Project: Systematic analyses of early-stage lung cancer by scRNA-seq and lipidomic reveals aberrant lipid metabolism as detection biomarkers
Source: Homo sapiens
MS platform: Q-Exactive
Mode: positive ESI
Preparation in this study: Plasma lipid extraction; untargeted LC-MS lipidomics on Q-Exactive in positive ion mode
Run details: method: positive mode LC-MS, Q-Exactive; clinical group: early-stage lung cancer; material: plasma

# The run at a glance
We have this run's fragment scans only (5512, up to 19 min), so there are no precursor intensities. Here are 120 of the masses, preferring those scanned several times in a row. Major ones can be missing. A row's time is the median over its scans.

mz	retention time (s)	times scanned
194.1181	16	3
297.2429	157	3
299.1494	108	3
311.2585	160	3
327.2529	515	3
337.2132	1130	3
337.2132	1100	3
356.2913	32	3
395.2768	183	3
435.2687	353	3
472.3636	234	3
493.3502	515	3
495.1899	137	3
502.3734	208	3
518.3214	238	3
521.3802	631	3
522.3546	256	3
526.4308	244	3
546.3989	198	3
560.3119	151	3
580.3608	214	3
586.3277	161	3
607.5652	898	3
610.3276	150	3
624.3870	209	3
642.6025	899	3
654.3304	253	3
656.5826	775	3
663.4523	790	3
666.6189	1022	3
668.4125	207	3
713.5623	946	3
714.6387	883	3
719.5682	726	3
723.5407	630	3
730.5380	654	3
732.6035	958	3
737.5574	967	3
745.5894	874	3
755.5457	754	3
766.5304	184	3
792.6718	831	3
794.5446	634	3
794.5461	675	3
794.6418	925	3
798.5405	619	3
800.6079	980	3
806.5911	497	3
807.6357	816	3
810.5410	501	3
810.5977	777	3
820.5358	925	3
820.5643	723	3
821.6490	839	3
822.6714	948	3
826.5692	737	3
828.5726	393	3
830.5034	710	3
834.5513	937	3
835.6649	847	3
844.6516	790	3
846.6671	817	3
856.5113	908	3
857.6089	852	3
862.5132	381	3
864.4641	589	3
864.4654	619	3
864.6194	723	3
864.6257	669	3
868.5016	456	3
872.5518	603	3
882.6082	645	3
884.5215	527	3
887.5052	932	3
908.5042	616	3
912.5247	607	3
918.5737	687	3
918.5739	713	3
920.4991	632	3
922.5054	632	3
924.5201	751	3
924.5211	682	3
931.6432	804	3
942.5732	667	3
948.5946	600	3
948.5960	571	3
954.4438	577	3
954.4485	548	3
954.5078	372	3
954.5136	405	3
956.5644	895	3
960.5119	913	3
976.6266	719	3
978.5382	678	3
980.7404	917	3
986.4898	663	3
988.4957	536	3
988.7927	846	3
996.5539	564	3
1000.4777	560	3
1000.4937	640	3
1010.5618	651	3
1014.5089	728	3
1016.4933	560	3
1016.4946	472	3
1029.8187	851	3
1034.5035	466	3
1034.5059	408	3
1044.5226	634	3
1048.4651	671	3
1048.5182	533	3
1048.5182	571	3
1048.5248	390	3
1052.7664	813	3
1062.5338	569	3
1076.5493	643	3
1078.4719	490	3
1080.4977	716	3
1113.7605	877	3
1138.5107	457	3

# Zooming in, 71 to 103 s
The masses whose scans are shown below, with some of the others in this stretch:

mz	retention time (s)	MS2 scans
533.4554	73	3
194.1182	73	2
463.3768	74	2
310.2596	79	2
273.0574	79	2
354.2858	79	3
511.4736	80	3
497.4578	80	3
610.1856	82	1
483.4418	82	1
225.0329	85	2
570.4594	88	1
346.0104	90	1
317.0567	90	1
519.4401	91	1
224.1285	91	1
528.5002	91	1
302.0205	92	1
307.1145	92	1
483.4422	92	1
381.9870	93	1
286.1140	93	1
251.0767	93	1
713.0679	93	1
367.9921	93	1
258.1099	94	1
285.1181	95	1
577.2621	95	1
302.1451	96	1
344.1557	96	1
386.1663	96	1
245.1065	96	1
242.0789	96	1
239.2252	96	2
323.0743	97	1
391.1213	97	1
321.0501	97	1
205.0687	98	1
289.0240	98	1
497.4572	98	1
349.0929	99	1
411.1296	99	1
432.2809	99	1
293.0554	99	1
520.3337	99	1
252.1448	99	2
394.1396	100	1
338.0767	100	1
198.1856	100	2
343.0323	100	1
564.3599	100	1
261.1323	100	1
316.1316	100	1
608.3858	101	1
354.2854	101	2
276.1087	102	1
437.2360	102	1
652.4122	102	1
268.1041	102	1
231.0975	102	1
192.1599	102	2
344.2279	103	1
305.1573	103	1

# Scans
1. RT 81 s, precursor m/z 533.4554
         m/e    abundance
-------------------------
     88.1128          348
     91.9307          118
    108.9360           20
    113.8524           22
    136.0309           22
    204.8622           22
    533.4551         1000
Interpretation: Composition C32H62NaO4+; not identified further. Another ion of the same compound would help confirm this.

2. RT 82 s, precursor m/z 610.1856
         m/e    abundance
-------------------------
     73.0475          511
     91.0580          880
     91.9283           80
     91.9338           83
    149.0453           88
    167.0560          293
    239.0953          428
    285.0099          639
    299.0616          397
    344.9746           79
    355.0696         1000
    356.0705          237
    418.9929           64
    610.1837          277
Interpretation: Reads as siloxane background ion.

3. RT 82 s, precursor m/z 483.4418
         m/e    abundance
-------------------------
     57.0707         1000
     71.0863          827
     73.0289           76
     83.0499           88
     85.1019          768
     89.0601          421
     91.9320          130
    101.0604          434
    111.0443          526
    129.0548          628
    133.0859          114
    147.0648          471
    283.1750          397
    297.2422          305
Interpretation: Likely formula C30H58O4 ([M+H]+, ion C30H59O4+).
Peak assignments: 297.2422: C18H33O3+; 129.0548: C6H9O3+; 111.0443: C6H7O2+; 101.0604: C5H9O2+; 85.1019: C6H13+; 83.0499: C5H7O+; 73.0289: C3H5O2+; 71.0863: C5H11+; 57.0707: C4H9+
Candidates for C30H58O4 [M+H]+, with the chance of each: bis(10-methylundecyl) hexanedioate, CC(C)CCCCCCCCCOC(=O)CCCCC(=O)OCCCCCCCCCC(C)C (24%); didodecyl hexanedioate, CCCCCCCCCCCCOC(=O)CCCCC(=O)OCCCCCCCCCCCC (9%); bis(2-ethyldecyl) hexanedioate, CCCCCCCCC(CC)COC(=O)CCCCC(=O)OCC(CC)CCCCCCCC (5%); bis(2-butyloctyl) hexanedioate, CCCCCCC(CCCC)COC(=O)CCCCC(=O)OCC(CCCC)CCCCCC (4%); something else (58%)

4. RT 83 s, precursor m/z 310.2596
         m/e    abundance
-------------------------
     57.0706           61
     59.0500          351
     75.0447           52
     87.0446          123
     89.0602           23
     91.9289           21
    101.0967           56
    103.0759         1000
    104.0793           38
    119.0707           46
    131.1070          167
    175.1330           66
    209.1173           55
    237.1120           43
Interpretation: Likely formula C15H32O5 ([M+NH4]+, ion C15H36NO5+).
Peak assignments: 131.1070: C7H15O2+; 119.0707: C5H11O3+; 103.0759: C5H11O2+; 101.0967: C6H13O+; 87.0446: C4H7O2+; 75.0447: C3H7O2+; 59.0500: C3H7O+; 57.0706: C4H9+
Candidates for C15H32O5 [M+NH4]+, with the chance of each: CCCCOCCOCCOCOCCOCCCC (in silico) (19%); something else (81%)

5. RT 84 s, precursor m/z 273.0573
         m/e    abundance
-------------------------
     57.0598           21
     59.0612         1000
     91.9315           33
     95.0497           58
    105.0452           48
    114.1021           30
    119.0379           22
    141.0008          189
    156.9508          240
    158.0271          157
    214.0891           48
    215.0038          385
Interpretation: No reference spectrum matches. Tentative formulas, best first: C10H14ClN4OS+ 0.41. Small ions: 59.0612 C2H7N2+.

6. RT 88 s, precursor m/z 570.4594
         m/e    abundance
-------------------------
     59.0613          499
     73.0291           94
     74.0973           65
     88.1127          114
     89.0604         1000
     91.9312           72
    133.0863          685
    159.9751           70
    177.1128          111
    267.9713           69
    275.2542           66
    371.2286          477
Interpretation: Tentative composition C29H64NO9+.
Peak assignments: 371.2286: C16H35O9+; 177.1128: C8H17O4+; 133.0863: C6H13O3+; 89.0604: C4H9O2+; 73.0291: C3H5O2+
Candidates for C29H60O9 [M+NH4]+, with the chance of each: CCCCCCCCCCCC(C)OCCOCCOCCOCCOCCOCCOCCOCCO (17%); CCCCCCCCCCCCCOCCOCCOCCOCCOCCOCCOCCOCCO (15%); something else (68%)

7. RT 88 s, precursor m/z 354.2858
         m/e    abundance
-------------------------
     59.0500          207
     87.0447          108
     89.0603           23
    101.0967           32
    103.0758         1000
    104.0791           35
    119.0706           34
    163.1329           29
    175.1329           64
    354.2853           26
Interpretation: Likely formula C17H36O6 ([M+NH4]+, ion C17H40NO6+). Class: Organooxygen compounds.
Peak assignments: 354.2853: C17H40NO6+ (precursor); 175.1329: C9H19O3+; 103.0758: C5H11O2+; 87.0447: C4H7O2+; 59.0500: C3H7O+
Candidates for C17H36O6 [M+NH4]+, with the chance of each: CCCCOCCOCCOCOCCOCCOCCCC (42%); something else (58%)

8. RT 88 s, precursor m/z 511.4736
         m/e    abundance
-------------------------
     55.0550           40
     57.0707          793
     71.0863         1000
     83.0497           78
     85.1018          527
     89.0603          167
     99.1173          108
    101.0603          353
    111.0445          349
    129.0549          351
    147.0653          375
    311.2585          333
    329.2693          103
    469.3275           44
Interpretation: Composition C32H63O4+; not identified further.
Peak assignments: 329.2693: C19H37O4+; 311.2585: C19H35O3+; 147.0653: C6H11O4+; 129.0549: C6H9O3+; 111.0445: C6H7O2+; 101.0603: C5H9O2+; 99.1173: C7H15+; 85.1018: C6H13+; 83.0497: C5H7O+; 71.0863: C5H11+; 57.0707: C4H9+; 55.0550: C4H7+

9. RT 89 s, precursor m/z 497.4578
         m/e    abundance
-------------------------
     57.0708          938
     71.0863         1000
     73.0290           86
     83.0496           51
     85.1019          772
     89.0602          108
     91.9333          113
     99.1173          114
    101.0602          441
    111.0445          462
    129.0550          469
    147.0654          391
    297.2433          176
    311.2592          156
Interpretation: Composition C31H61O4+; not identified further.
Peak assignments: 311.2592: C19H35O3+; 297.2433: C18H33O3+; 147.0654: C6H11O4+; 129.0550: C6H9O3+; 111.0445: C6H7O2+; 101.0602: C5H9O2+; 99.1173: C7H15+; 85.1019: C6H13+; 83.0496: C5H7O+; 73.0290: C3H5O2+; 71.0863: C5H11+; 57.0708: C4H9+

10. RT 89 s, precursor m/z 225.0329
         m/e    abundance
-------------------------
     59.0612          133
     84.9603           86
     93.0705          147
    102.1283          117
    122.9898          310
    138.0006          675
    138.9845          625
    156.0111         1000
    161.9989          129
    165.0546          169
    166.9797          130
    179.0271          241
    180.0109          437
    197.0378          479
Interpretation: Formula C9H8N2O3S ([M+H]+), rings plus double bonds: 7. No structure assigned.
Peak assignments: 197.0378: C8H9N2O2S+ (loss of CO); 179.0271: C8H7N2OS+ (loss of CH2O2); 165.0546: C9H9O3+ (loss of N2S); 156.0111: C6H6NO2S+ (loss of C3H3NO); 138.0006: C6H4NOS+ (loss of C3H5NO2); 93.0705: C7H9+

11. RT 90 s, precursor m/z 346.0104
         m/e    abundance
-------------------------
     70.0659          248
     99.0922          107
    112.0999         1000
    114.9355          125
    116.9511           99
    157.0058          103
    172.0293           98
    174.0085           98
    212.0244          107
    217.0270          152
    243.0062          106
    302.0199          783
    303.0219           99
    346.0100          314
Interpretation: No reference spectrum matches. No formula scored well. Small ions: 99.0922 C5H11N2+, 70.0659 C4H8N+. Possible markers: 70.0659 (proline immonium).

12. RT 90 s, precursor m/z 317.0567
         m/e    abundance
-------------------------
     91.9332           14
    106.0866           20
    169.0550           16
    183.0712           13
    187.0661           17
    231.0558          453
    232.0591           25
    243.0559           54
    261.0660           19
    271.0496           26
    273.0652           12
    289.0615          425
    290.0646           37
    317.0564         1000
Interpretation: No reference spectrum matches. Tentative formulas, best first: C9H19O8P2+ 0.16.

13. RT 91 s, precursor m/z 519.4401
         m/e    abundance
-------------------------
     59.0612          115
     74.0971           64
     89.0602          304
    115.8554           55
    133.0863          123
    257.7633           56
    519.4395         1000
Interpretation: Likely formula C31H60O4 ([M+Na]+, ion C31H60NaO4+). Another ion of the same compound would help confirm this.

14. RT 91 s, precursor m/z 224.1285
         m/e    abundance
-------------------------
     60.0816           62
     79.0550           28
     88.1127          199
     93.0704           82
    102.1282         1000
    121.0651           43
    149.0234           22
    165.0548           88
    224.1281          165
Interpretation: Composition C12H18NO3+; not identified further. This scan alone may not settle the call.

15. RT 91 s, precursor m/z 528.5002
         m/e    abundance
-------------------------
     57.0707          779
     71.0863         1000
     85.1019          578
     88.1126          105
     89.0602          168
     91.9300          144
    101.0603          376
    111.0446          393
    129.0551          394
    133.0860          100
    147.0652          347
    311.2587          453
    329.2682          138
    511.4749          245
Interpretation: Likely formula C32H62O4 ([M+NH4]+, ion C32H66NO4+). Class: Fatty Acyls.
Peak assignments: 511.4749: C32H63O4+ (loss of NH3); 329.2682: C19H37O4+; 147.0652: C6H11O4+; 129.0551: C6H9O3+; 111.0446: C6H7O2+; 101.0603: C5H9O2+; 85.1019: C6H13+; 71.0863: C5H11+; 57.0707: C4H9+
Candidates for C32H62O4 [M+NH4]+, with the chance of each: bis(11-methyldodecyl) hexanedioate, CC(C)CCCCCCCCCCOC(=O)CCCCC(=O)OCCCCCCCCCCC(C)C (23%); ditridecyl hexanedioate, CCCCCCCCCCCCCOC(=O)CCCCC(=O)OCCCCCCCCCCCCC (6%); bis(3-butylnonyl) hexanedioate, CCCCCCC(CCCC)CCOC(=O)CCCCC(=O)OCCC(CCCC)CCCCCC (5%); something else (66%)

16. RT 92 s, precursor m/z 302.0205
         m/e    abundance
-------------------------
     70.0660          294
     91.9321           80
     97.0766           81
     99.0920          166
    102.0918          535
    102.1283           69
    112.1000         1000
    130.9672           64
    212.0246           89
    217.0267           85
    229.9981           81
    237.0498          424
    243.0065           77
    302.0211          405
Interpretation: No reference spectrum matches. No formula scored well. Small ions: 99.0920 C5H11N2+, 97.0766 C5H9N2+, 70.0660 C4H8N+. Possible markers: 70.0660 (proline immonium).

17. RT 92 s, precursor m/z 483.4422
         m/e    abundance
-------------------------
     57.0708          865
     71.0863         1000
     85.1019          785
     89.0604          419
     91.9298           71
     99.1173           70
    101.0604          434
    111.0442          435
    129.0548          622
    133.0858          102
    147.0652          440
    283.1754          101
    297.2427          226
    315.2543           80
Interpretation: Likely formula C30H58O4 ([M+H]+, ion C30H59O4+). Class: Fatty Acyls.
Peak assignments: 315.2543: C18H35O4+; 297.2427: C18H33O3+; 147.0652: C6H11O4+; 129.0548: C6H9O3+; 111.0442: C6H7O2+; 101.0604: C5H9O2+; 99.1173: C7H15+; 85.1019: C6H13+; 71.0863: C5H11+; 57.0708: C4H9+
Candidates for C30H58O4 [M+H]+, with the chance of each: bis(10-methylundecyl) hexanedioate, CC(C)CCCCCCCCCOC(=O)CCCCC(=O)OCCCCCCCCCC(C)C (24%); didodecyl hexanedioate, CCCCCCCCCCCCOC(=O)CCCCC(=O)OCCCCCCCCCCCC (9%); bis(2-ethyldecyl) hexanedioate, CCCCCCCCC(CC)COC(=O)CCCCC(=O)OCC(CC)CCCCCCCC (5%); bis(2-butyloctyl) hexanedioate, CCCCCCC(CCCC)COC(=O)CCCCC(=O)OCC(CCCC)CCCCCC (4%); something else (58%)

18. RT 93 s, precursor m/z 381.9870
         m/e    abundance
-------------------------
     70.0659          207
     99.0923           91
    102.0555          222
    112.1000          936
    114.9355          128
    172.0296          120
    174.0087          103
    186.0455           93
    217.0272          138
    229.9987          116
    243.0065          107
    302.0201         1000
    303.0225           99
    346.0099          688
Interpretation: Reads as iron adduct ion (FeC13H12NO9+).

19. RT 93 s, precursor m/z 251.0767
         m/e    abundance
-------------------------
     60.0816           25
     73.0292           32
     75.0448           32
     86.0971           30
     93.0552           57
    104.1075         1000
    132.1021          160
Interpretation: Tentative composition C9H15O8+. This scan alone may not settle the call. Some main peaks are unassigned, so the spectrum may be mixed.

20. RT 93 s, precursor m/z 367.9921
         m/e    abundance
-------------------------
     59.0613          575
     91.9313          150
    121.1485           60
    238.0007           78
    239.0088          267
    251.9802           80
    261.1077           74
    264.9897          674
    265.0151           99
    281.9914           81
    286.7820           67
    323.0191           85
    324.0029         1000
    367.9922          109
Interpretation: Reads as metal adduct ion. This scan alone may not settle the call.

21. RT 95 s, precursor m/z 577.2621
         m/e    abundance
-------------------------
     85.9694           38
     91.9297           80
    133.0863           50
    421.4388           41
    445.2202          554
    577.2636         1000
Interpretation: Tentative composition C28H42NaO11+.
Peak assignments: 577.2636: C28H42NaO11+ (precursor); 445.2202: C23H34NaO7+; 133.0863: C6H13O3+

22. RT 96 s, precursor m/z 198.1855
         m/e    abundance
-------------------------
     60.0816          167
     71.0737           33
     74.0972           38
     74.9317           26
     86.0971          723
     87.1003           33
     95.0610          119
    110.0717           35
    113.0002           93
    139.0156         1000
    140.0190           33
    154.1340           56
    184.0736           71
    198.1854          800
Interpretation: Tentative composition C12H24NO+. The call may need more than this one scan.

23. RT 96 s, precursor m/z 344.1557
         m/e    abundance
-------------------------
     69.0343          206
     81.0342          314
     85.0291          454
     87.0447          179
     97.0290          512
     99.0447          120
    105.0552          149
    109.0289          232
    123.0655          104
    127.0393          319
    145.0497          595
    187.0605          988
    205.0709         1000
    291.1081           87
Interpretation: Likely formula C12H22O10 ([M+NH4]+, ion C12H26NO10+).
Peak assignments: 291.1081: C12H19O8+ (loss of 2 H2O + NH3); 187.0605: C8H11O5+; 145.0497: C6H9O4+; 127.0393: C6H7O3+; 123.0655: C4H11O4+; 109.0289: C6H5O2+; 105.0552: C4H9O3+; 99.0447: C5H7O2+; 97.0290: C5H5O2+; 87.0447: C4H7O2+; 85.0291: C4H5O2+; 81.0342: C5H5O+; 69.0343: C4H5O+

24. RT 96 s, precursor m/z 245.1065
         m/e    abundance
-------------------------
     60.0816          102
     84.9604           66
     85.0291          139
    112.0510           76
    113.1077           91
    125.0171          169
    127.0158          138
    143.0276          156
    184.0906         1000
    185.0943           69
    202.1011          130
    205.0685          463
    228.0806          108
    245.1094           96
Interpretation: Tentative composition C9H17N4O2S+.
Peak assignments: 245.1094: C9H17N4O2S+ (precursor); 228.0806: C9H14N3O2S+ (loss of NH3); 202.1011: C8H16N3OS+ (loss of HNCO); 184.0906: C8H14N3S+ (loss of CH3NO2); 143.0276: C5H7N2OS+; 125.0171: C5H5N2S+; 113.1077: C6H13N2+; 112.0510: C4H6N3O+; 85.0291: C4H5O2+; 60.0816: C3H10N+

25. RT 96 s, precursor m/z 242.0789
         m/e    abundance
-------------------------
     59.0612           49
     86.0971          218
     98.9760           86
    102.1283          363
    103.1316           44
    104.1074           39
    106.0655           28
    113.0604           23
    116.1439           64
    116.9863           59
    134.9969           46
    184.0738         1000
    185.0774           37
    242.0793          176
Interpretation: Tentative composition C7H17NO6P+.
Peak assignments: 242.0793: C7H17NO6P+ (precursor); 102.1283: C6H16N+; 86.0971: C5H12N+
Candidates for C7H17NO6P [M+H]+, with the chance of each: C[N+](C)(C)CCOP(=O)(O)OCC(=O)O (38%); something else (62%)

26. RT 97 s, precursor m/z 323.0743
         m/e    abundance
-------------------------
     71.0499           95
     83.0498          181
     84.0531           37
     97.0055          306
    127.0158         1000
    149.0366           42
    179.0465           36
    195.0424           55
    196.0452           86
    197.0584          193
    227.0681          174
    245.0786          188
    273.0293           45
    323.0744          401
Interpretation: Likely formula C10H20O9 ([M+K]+, ion C10H20KO9+). Another ion of the same compound would help confirm this.
Peak assignments: 323.0744: C10H20KO9+ (precursor); 245.0786: C9H18KO5+ (loss of CH2O4); 227.0681: C9H16KO4+ (loss of CH4O5); 197.0584: C8H14KO3+; 195.0424: C8H12KO3+; 149.0366: C7H10KO+; 127.0158: C4H8KO2+; 97.0055: C3H6KO+; 83.0498: C5H7O+; 71.0499: C4H7O+

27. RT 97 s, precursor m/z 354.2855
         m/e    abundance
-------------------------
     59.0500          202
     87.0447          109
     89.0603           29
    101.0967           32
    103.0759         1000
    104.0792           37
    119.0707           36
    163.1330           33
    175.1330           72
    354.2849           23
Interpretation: Likely formula C17H36O6 ([M+NH4]+, ion C17H40NO6+). Class: Organooxygen compounds.
Peak assignments: 354.2849: C17H40NO6+ (precursor); 175.1330: C9H19O3+; 103.0759: C5H11O2+; 87.0447: C4H7O2+; 59.0500: C3H7O+
Candidates for C17H36O6 [M+NH4]+, with the chance of each: CCCCOCCOCCOCOCCOCCOCCCC (42%); something else (58%)

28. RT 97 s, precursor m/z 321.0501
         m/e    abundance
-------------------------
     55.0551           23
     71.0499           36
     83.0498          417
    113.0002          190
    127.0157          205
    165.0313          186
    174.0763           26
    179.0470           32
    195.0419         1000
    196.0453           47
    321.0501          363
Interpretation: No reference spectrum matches. Tentative formulas, best first: C10H14N2O8P+ 0.08. Small ions: 83.0498 C5H7O+.

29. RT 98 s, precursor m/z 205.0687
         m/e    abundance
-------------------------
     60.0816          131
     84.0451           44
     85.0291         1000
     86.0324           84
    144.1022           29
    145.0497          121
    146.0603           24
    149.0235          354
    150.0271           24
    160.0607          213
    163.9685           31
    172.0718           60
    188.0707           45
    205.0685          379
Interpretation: [M+Na]+ of C6H14O6; probably Mannitol, OCC(O)C(O)C(O)C(O)CO or a near isomer. This scan alone may not settle the call.
Peak assignments: 205.0685: C6H14NaO6+ (precursor); 145.0497: C6H9O4+; 85.0291: C4H5O2+

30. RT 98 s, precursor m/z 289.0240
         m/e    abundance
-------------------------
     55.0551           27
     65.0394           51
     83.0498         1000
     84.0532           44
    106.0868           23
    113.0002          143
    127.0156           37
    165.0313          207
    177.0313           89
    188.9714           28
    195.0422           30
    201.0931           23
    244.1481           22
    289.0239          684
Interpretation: Tentatively COP1(=O)OCC2(CO1)COP(=O)(OC)OC2 or a related isomer (C7H14O8P2, [M+H]+).
Peak assignments: 289.0239: C7H15O8P2+ (precursor); 177.0313: C6H10O4P+; 165.0313: C5H10O4P+; 113.0002: CH6O4P+; 83.0498: C5H7O+; 65.0394: C5H5+
Candidates for C7H14O8P2 [M+H]+, with the chance of each: COP1(=O)OCC2(CO1)COP(=O)(OC)OC2 (40%); something else (60%)

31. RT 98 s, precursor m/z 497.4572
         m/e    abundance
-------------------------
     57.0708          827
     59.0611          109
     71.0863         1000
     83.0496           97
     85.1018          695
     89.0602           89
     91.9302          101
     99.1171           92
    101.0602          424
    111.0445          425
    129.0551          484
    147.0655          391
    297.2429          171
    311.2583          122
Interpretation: Composition C31H61O4+; not identified further.
Peak assignments: 311.2583: C19H35O3+; 297.2429: C18H33O3+; 147.0655: C6H11O4+; 129.0551: C6H9O3+; 111.0445: C6H7O2+; 101.0602: C5H9O2+; 99.1171: C7H15+; 85.1018: C6H13+; 83.0496: C5H7O+; 71.0863: C5H11+; 57.0708: C4H9+

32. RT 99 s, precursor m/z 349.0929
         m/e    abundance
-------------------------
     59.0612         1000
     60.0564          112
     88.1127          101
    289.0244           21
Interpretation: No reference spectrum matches. Tentative formulas, best first: C10H17N6O6S+ 0.11. Small ions: 88.1127 C5H14N+, 59.0612 C2H7N2+.

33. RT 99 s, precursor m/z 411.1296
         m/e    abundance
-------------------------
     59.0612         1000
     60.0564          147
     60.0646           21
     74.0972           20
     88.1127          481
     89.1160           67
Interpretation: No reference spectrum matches. Tentative formulas, best first: C20H19N4O6+ 0.21. Small ions: 88.1127 C5H14N+, 59.0612 C2H7N2+.

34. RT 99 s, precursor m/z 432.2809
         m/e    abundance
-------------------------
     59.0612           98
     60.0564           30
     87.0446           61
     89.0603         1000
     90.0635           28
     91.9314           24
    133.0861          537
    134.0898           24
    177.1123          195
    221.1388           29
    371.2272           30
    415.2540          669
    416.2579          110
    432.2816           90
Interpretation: [M+NH4]+ of C18H38O10, probably Nonaethylene glycol, OCCOCCOCCOCCOCCOCCOCCOCCOCCO.
Peak assignments: 432.2816: C18H42NO10+ (precursor); 415.2540: C18H39O10+ (loss of NH3); 177.1123: C8H17O4+ (piece *CCOCCOCCOCCO); 133.0861: C6H13O3+ (piece *CCOCCOCCO); 89.0603: C4H9O2+ (piece *CCOCCO); 87.0446: C4H7O2+
Candidates for C18H38O10 [M+NH4]+, with the chance of each: Nonaethylene glycol, OCCOCCOCCOCCOCCOCCOCCOCCOCCO (86%); something else (14%)

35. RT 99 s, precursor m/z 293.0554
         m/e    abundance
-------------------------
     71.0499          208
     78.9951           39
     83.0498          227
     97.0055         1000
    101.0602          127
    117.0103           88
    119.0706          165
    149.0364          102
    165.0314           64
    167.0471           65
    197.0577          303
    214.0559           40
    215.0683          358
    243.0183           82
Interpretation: Likely formula C7H18O8P2 ([M+H]+, ion C7H19O8P2+). This scan alone may not settle the call.
Peak assignments: 243.0183: C6H13O6P2+; 197.0577: C6H14O5P+ (loss of CH5O3P); 167.0471: C5H12O4P+; 165.0314: C5H10O4P+; 149.0364: C5H10O3P+; 119.0706: C5H11O3+; 101.0602: C5H9O2+; 97.0055: CH6O3P+; 83.0498: C5H7O+; 71.0499: C4H7O+
Candidates for C7H18O8P2 [M+H]+, with the chance of each: CP(=O)(O)OCC(CO)(CO)COP(C)(=O)O (37%); something else (63%)

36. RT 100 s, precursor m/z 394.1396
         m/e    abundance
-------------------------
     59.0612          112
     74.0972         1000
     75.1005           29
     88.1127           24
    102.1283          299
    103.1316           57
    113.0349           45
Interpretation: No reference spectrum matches. Tentative formulas, best first: C21H20N3O5+ 0.56; C19H19F3N3O3+ 0.15. The first would be C21H19N3O5 as [M+H]+. Assuming C21H20N3O5+: fragment formulas: 113.0349 C4H5N2O2+, 59.0612 C2H7N2+.

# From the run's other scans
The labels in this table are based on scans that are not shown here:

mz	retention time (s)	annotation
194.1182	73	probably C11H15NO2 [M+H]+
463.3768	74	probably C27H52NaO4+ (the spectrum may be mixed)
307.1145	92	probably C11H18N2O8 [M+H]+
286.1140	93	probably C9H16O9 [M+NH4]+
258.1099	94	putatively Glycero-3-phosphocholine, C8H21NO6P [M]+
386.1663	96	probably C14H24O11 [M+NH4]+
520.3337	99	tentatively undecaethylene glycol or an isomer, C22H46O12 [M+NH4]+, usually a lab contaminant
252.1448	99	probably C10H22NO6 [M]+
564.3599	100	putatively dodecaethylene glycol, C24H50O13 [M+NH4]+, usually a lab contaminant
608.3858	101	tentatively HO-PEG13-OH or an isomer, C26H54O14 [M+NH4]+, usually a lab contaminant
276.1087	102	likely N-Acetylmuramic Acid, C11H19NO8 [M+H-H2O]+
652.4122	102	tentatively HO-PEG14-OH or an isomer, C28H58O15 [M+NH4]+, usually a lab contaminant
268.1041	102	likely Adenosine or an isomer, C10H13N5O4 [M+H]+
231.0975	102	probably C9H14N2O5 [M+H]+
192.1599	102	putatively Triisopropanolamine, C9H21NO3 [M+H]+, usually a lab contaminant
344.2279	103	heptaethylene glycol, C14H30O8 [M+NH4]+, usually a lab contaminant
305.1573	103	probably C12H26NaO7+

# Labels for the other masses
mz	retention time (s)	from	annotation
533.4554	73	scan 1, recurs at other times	probably C32H62NaO4+ (perhaps background, or a peak's tail)
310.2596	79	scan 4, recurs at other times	probably C15H32O5 [M+NH4]+ (perhaps background, or a peak's tail)
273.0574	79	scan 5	no label
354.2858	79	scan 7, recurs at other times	probably C17H36O6 [M+NH4]+ (perhaps background, or a peak's tail)
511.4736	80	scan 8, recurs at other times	C32H63O4+ (perhaps background, or a peak's tail)
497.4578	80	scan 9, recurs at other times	C31H61O4+ (perhaps background, or a peak's tail)
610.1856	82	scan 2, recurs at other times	probably a siloxane background ion (perhaps background, or a peak's tail)
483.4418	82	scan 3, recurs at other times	probably C30H58O4 [M+H]+ (perhaps background, or a peak's tail)
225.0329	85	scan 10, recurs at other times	probably C9H8N2O3S [M+H]+ (perhaps background, or a peak's tail)
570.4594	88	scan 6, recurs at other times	tentatively C29H64NO9+ (perhaps background, or a peak's tail)
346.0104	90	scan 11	no label
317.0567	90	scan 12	no label
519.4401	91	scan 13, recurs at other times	probably C31H60O4 [M+Na]+ (perhaps background, or a peak's tail)
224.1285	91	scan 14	probably C12H18NO3+
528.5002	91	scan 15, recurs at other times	probably C32H62O4 [M+NH4]+ (perhaps background, or a peak's tail)
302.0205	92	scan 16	no label
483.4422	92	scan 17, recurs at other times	probably C30H58O4 [M+H]+ (perhaps background, or a peak's tail)
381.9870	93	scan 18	probably an iron adduct ion
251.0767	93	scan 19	tentatively C9H15O8+ (the spectrum may be mixed)
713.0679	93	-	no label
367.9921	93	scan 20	probably a metal adduct ion
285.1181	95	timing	probably [M+H]+ of the molecule that gives 323.0743 (C10H20O9)
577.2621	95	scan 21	tentatively C28H42NaO11+
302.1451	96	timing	probably [M+NH4]+ of the molecule that gives 323.0743 (C10H20O9)
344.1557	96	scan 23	probably C12H22O10 [M+NH4]+
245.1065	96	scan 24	tentatively C9H17N4O2S+
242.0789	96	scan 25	tentatively C7H17NO6P+
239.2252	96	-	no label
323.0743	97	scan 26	probably C10H20O9 [M+K]+
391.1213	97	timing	probably [M+Na]+ of the molecule that gives 386.1663 (C14H24O11)
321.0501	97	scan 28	no label
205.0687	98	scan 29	likely Mannitol or an isomer, C6H14O6 [M+Na]+
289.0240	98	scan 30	tentatively COP1(=O)OCC2(CO1)COP(=O)(OC)OC2 or an isomer, C7H14O8P2 [M+H]+, usually a lab contaminant
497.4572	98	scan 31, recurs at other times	C31H61O4+ (perhaps background, or a peak's tail)
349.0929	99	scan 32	no label
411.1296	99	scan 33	no label
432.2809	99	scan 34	likely Nonaethylene glycol, C18H38O10 [M+NH4]+, usually a lab contaminant
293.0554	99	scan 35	probably C7H18O8P2 [M+H]+
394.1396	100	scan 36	no label
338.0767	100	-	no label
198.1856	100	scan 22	tentatively C12H24NO+
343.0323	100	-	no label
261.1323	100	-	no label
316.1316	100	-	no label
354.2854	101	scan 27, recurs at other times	probably C17H36O6 [M+NH4]+ (perhaps background, or a peak's tail)
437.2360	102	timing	probably [M+Na]+ of the molecule that gives 432.2809 (likely Nonaethylene glycol), usually a lab contaminant

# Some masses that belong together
- At 96 s, 2 masses probably come from one molecule, C14H24O11: 386.1663 [M+NH4]+ and 391.1213 [M+Na]+.
- At 97 s, 3 masses probably come from one molecule, C10H20O9: 323.0743 [M+K]+, 285.1181 [M+H]+ and 302.1451 [M+NH4]+.
- At 99 s, 2 masses probably come from one molecule, likely Nonaethylene glycol (C18H38O10), usually a lab contaminant: 432.2809 [M+NH4]+ and 437.2360 [M+Na]+.